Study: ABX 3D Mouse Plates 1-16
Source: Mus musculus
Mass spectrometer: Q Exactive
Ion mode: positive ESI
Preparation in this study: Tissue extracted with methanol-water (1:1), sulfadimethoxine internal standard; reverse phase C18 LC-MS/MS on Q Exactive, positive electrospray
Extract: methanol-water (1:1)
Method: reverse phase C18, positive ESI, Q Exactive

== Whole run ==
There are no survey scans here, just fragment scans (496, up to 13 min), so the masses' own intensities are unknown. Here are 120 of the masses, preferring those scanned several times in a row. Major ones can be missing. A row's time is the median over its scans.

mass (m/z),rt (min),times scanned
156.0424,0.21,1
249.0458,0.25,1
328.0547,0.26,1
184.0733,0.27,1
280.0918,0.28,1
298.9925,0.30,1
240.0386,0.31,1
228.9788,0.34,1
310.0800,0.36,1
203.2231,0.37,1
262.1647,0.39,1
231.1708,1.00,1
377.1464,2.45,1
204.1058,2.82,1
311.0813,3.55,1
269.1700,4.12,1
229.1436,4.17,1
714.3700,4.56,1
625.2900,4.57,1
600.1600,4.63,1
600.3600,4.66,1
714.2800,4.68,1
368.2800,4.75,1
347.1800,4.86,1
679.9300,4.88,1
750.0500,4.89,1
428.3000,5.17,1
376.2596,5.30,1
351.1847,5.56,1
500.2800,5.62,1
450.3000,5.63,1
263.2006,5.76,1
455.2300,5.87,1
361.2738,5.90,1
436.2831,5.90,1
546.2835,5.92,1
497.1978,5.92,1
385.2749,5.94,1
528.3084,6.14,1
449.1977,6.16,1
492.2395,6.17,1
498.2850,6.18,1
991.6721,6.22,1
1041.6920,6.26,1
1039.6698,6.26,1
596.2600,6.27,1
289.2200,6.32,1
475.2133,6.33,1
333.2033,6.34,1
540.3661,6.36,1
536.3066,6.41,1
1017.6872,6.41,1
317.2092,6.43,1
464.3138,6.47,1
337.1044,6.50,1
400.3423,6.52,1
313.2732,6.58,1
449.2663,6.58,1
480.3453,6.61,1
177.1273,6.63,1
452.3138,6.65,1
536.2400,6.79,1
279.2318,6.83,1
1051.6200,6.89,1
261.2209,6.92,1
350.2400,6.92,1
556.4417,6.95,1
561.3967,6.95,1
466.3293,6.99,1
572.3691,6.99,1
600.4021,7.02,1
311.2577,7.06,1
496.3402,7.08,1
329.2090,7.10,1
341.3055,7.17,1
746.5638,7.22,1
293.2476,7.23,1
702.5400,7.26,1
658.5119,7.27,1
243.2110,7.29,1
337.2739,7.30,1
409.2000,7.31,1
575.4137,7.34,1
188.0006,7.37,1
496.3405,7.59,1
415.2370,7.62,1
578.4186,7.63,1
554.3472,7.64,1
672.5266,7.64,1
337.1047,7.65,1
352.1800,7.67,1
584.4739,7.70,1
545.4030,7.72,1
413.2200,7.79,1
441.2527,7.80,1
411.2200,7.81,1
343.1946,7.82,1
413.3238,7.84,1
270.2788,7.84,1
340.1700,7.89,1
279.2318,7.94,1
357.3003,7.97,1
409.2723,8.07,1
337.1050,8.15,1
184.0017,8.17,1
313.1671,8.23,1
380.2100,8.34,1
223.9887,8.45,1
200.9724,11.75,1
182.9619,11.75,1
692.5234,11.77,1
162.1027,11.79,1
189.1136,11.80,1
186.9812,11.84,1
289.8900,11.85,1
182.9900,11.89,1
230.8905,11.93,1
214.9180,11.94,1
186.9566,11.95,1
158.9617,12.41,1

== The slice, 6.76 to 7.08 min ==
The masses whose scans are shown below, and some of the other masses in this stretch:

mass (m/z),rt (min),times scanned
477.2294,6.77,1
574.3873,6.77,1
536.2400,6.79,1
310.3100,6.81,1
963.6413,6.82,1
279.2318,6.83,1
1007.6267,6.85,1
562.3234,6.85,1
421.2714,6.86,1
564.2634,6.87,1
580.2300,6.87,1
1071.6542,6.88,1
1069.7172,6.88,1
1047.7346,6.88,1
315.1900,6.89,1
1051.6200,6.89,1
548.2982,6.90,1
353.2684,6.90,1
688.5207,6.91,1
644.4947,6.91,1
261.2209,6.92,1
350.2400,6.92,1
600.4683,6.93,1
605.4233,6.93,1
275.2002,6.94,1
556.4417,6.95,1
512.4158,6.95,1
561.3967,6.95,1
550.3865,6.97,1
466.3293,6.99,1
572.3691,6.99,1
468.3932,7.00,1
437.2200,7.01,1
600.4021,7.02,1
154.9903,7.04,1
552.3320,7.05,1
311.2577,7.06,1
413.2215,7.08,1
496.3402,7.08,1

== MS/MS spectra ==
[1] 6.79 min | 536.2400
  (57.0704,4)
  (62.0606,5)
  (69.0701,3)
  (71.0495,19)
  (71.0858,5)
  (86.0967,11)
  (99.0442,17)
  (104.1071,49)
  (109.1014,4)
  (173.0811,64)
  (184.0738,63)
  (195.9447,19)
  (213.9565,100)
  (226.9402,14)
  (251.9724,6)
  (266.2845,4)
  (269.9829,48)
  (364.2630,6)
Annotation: Fragments with one fitting formula: 104.1071 C5H14NO+, 99.0442 C5H7O2+, 86.0967 C5H12N+, 71.0858 C5H11+, 71.0495 C4H7O+.

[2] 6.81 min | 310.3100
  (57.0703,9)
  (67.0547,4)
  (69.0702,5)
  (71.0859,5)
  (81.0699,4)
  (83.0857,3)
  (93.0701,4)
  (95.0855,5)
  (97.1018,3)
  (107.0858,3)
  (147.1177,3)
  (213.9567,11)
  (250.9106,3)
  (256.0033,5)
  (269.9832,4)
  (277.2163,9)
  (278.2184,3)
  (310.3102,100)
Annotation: Best ion formula, uncertain: C20H40NO+. This scan alone may not settle the call. (p = 0.79)

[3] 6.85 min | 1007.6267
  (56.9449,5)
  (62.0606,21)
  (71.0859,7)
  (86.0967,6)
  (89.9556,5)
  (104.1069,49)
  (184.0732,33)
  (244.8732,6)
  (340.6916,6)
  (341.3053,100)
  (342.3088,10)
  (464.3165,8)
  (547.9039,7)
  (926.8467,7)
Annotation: Fragments with one fitting formula: 104.1069 C5H14NO+, 86.0967 C5H12N+, 71.0859 C5H11+, 62.0606 C2H8NO+.

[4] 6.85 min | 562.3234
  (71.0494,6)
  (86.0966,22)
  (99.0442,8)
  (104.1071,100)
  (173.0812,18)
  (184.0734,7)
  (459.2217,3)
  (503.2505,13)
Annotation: Candidate ion formulas, none certain: C27H48NO11+ 0.42. Neutral losses: C3H9N to 503.2505. Fragments with one fitting formula: 173.0812 C8H13O4+, 104.1071 C5H14NO+, 99.0442 C5H7O2+, 86.0966 C5H12N+, 71.0494 C4H7O+.

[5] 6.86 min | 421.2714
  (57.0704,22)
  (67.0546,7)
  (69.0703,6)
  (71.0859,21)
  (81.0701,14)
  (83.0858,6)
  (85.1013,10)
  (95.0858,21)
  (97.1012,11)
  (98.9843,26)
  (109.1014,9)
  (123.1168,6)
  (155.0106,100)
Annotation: Fragment formulas: 155.0106 C3H8O5P+, 98.9843 H4O4P+. Best ion formula, uncertain: C21H42O6P+. (p = 0.74).
Candidates for C21H41O6P [M+H]+, with the chance of each: 0.41 CPA(18:0/0:0), CCCCCCCCCCCCCCCCCC(=O)OCC1COP(=O)(O)O1; 0.59 other

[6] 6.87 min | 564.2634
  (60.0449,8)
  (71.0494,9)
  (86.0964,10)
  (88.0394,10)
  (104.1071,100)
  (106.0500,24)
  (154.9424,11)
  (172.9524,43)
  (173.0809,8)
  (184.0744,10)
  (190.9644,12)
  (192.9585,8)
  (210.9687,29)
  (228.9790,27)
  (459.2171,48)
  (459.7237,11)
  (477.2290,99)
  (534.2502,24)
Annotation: Fragments with one fitting formula: 106.0500 C3H8NO3+, 104.1071 C5H14NO+, 88.0394 C3H6NO2+, 86.0964 C5H12N+, 71.0494 C4H7O+.

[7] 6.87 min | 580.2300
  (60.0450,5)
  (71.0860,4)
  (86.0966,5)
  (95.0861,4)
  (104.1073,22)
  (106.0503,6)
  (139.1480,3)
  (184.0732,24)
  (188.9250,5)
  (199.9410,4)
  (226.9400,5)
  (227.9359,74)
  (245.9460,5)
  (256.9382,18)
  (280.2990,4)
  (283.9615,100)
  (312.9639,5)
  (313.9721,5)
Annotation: Fragments with one fitting formula: 106.0503 C3H8NO3+, 104.1073 C5H14NO+.

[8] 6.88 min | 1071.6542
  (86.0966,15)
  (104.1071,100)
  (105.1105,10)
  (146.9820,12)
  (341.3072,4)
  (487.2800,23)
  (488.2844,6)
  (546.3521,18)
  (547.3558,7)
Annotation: Fragments with one fitting formula: 104.1071 C5H14NO+, 86.0966 C5H12N+.

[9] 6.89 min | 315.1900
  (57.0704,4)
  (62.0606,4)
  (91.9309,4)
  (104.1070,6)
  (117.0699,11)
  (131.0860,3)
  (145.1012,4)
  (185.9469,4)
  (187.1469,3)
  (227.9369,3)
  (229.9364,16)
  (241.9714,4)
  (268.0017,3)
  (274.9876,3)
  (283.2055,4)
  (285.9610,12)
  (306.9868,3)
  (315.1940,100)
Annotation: Fragments with one fitting formula: 145.1012 C11H13+, 117.0699 C9H9+, 104.1070 C5H14NO+, 62.0606 C2H8NO+, 57.0704 C4H9+.

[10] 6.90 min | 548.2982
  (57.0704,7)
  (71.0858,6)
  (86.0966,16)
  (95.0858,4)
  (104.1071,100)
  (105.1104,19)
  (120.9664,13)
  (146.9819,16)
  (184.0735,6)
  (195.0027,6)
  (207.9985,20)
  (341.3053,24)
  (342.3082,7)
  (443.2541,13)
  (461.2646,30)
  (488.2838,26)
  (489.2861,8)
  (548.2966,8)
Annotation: Assigned ions: 461.2646 C21H43NaO7P+, 341.3053 C21H41O3+, 207.9985 C3H8NNaO6P+, 104.1071 C5H14NO+. Tentatively the lipid LPS 18:0 (C24H48NO9P, [M+Na]+). (p = 0.66)

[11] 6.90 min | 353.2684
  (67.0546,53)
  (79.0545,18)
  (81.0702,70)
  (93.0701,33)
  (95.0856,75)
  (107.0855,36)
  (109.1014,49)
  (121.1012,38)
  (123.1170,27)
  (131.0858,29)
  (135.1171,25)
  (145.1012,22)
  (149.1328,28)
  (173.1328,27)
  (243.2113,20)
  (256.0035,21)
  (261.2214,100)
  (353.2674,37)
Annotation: Assigned product ions: 261.2214 C18H29O+, 95.0856 C7H11+. Tentatively the lipid MG 18:3 (C21H36O4, [M+H]+). (p = 0.57)

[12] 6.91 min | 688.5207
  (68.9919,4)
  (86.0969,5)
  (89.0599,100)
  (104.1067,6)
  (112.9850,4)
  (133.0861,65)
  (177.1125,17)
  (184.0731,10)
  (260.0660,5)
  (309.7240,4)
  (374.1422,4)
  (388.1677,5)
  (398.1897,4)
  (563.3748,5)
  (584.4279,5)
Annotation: Assigned product ions: 177.1125 C8H17O4+, 133.0861 C6H13O3+, 89.0599 C4H9O2+. [M+NH4]+ of C34H70O12; a weak lead is CCCCCCCCCCCCOCCOCCOCCOCCOCCOCCOCCOCCOCCOCCOCCO or something close to it. (p = 0.66) Likely class: Organooxygen compounds.

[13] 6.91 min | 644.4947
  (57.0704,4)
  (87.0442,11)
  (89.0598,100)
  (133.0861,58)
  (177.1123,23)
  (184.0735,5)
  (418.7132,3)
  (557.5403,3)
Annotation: Assigned ions: 177.1123 C8H17O4+, 133.0861 C6H13O3+, 89.0598 C4H9O2+. C32H70NO11+; most likely C32H66O11 as [M+NH4]+. No structure assigned. (p = 0.87).
Candidates for C32H66O11 [M+NH4]+, with the chance of each: 0.37 CCCCCCCCCCCCOCCOCCOCCOCCOCCOCCOCCOCCOCCOCCO; 0.06 CC(C)CC(C)CC(CC(C)C)OCCOCCOCCOCCOCCOCCOCCOCCOCCOCCO; 0.04 CCCCCCCCCCC(C)OCCOCCOCCOCCOCCOCCOCCOCCOCCOCCO (in silico); 0.53 other

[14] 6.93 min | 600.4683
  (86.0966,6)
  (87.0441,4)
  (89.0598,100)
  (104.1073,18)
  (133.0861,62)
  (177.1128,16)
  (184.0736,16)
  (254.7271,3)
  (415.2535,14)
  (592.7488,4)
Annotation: Fragment formulas: 415.2535 C18H39O10+, 177.1128 C8H17O4+, 133.0861 C6H13O3+, 89.0598 C4H9O2+. [M+NH4]+ of C30H62O10; probably Polidocanol, CCCCCCCCCCCCOCCOCCOCCOCCOCCOCCOCCOCCOCCO or a near isomer. (p = 0.85) Likely class: Organooxygen compounds.

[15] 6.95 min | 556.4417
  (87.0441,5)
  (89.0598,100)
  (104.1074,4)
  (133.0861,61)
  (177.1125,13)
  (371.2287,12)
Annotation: Assigned product ions: 371.2287 C16H35O9+, 177.1125 C8H17O4+, 133.0861 C6H13O3+, 89.0598 C4H9O2+, 87.0441 C4H7O2+. [M+NH4]+ of C28H58O9; probably Octaethylene glycol monododecyl ether, CCCCCCCCCCCCOCCOCCOCCOCCOCCOCCOCCOCCO or a near isomer. (p = 0.73) Likely class: Organooxygen compounds.

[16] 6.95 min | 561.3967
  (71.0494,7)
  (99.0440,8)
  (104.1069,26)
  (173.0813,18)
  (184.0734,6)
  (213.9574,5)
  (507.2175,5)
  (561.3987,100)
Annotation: Elutes with scan 15, and together they fit one molecule, C28H58O9, as [M+NH4]+ there and [M+Na]+ here. That would make the ion C28H58NaO9+.

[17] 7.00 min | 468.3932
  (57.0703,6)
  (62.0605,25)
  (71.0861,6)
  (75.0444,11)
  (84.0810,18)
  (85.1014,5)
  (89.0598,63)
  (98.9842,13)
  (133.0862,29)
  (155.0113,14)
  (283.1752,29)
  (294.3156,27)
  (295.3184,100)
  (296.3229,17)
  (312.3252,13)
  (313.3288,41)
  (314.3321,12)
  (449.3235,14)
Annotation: Fragments with one fitting formula: 133.0862 C6H13O3+, 89.0598 C4H9O2+, 84.0810 C5H10N+, 75.0444 C3H7O2+, 62.0605 C2H8NO+.

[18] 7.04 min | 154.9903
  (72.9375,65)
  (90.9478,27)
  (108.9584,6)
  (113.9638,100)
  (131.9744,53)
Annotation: Likely inorganic or metal-containing ion. (p = 0.80)

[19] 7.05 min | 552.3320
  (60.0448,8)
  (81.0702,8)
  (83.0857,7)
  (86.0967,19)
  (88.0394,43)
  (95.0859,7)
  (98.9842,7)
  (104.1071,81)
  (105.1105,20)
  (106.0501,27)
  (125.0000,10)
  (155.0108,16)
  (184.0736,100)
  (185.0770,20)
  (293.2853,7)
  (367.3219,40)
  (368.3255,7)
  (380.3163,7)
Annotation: Assigned ions: 367.3219 C23H43O3+, 184.0736 C5H15NO4P+, 104.1071 C5H14NO+, 88.0394 C3H6NO2+. Tentatively the lipid LPS 20:1 (C26H50NO9P, [M+H]+). (p = 0.61)

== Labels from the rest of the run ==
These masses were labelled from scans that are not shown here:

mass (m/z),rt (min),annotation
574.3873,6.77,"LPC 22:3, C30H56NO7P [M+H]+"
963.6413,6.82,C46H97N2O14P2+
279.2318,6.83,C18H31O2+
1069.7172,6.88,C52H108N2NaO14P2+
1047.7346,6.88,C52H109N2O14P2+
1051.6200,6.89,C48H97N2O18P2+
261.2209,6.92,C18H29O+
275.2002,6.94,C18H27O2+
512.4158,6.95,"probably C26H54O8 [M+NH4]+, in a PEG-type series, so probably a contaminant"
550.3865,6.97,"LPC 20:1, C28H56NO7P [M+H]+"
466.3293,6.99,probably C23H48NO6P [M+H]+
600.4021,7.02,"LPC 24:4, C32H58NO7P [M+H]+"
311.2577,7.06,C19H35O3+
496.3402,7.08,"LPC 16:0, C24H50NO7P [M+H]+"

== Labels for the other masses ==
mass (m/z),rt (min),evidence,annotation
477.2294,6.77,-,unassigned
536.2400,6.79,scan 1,unassigned
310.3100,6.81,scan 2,tentatively C20H40NO+
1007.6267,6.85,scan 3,unassigned
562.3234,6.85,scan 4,unassigned
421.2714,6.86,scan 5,tentatively C21H42O6P+
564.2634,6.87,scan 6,unassigned
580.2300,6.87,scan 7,unassigned
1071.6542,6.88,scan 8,unassigned
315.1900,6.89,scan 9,unassigned
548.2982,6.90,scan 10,"tentatively LPS 18:0, C24H48NO9P [M+Na]+"
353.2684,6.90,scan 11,"tentatively MG 18:3, C21H36O4 [M+H]+"
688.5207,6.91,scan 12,"tentatively CCCCCCCCCCCCOCCOCCOCCOCCOCCOCCOCCOCCOCCOCCOCCO or an isomer, C34H70O12 [M+NH4]+, usually a lab contaminant"
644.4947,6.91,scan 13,"probably C32H66O11 [M+NH4]+, in a PEG-type series, so probably a contaminant"
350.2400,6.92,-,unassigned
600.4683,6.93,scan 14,"likely Polidocanol or an isomer, C30H62O10 [M+NH4]+, usually a lab contaminant"
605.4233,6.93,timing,"probably [M+Na]+ of the molecule that gives 600.4683 (likely Polidocanol or an isomer), usually a lab contaminant"
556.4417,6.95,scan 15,"likely Octaethylene glycol monododecyl ether or an isomer, C28H58O9 [M+NH4]+, usually a lab contaminant"
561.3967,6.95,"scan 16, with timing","probably [M+Na]+ of the molecule that gives 556.4417 (likely Octaethylene glycol monododecyl ether or an isomer), usually a lab contaminant"
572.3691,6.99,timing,probably [M+Na]+ of the molecule that gives 550.3865 (LPC 20:1)
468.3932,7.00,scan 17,unassigned
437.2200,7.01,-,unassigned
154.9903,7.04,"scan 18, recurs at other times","probably an inorganic or metal-containing ion (perhaps background, or a peak's tail)"
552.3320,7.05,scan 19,"tentatively LPS 20:1, C26H50NO9P [M+H]+"
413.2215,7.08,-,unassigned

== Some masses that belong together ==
- At 6.93 min, 2 masses probably come from one molecule, likely Polidocanol or an isomer (C30H62O10), usually a lab contaminant: 600.4683 [M+NH4]+ and 605.4233 [M+Na]+.
- At 6.95 min, 2 masses probably come from one molecule, likely Octaethylene glycol monododecyl ether or an isomer (C28H58O9), usually a lab contaminant: 556.4417 [M+NH4]+ and 561.3967 [M+Na]+.
- At 6.97 min, 2 masses probably come from one molecule, LPC 20:1 (C28H56NO7P): 550.3865 [M+H]+ and 572.3691 [M+Na]+.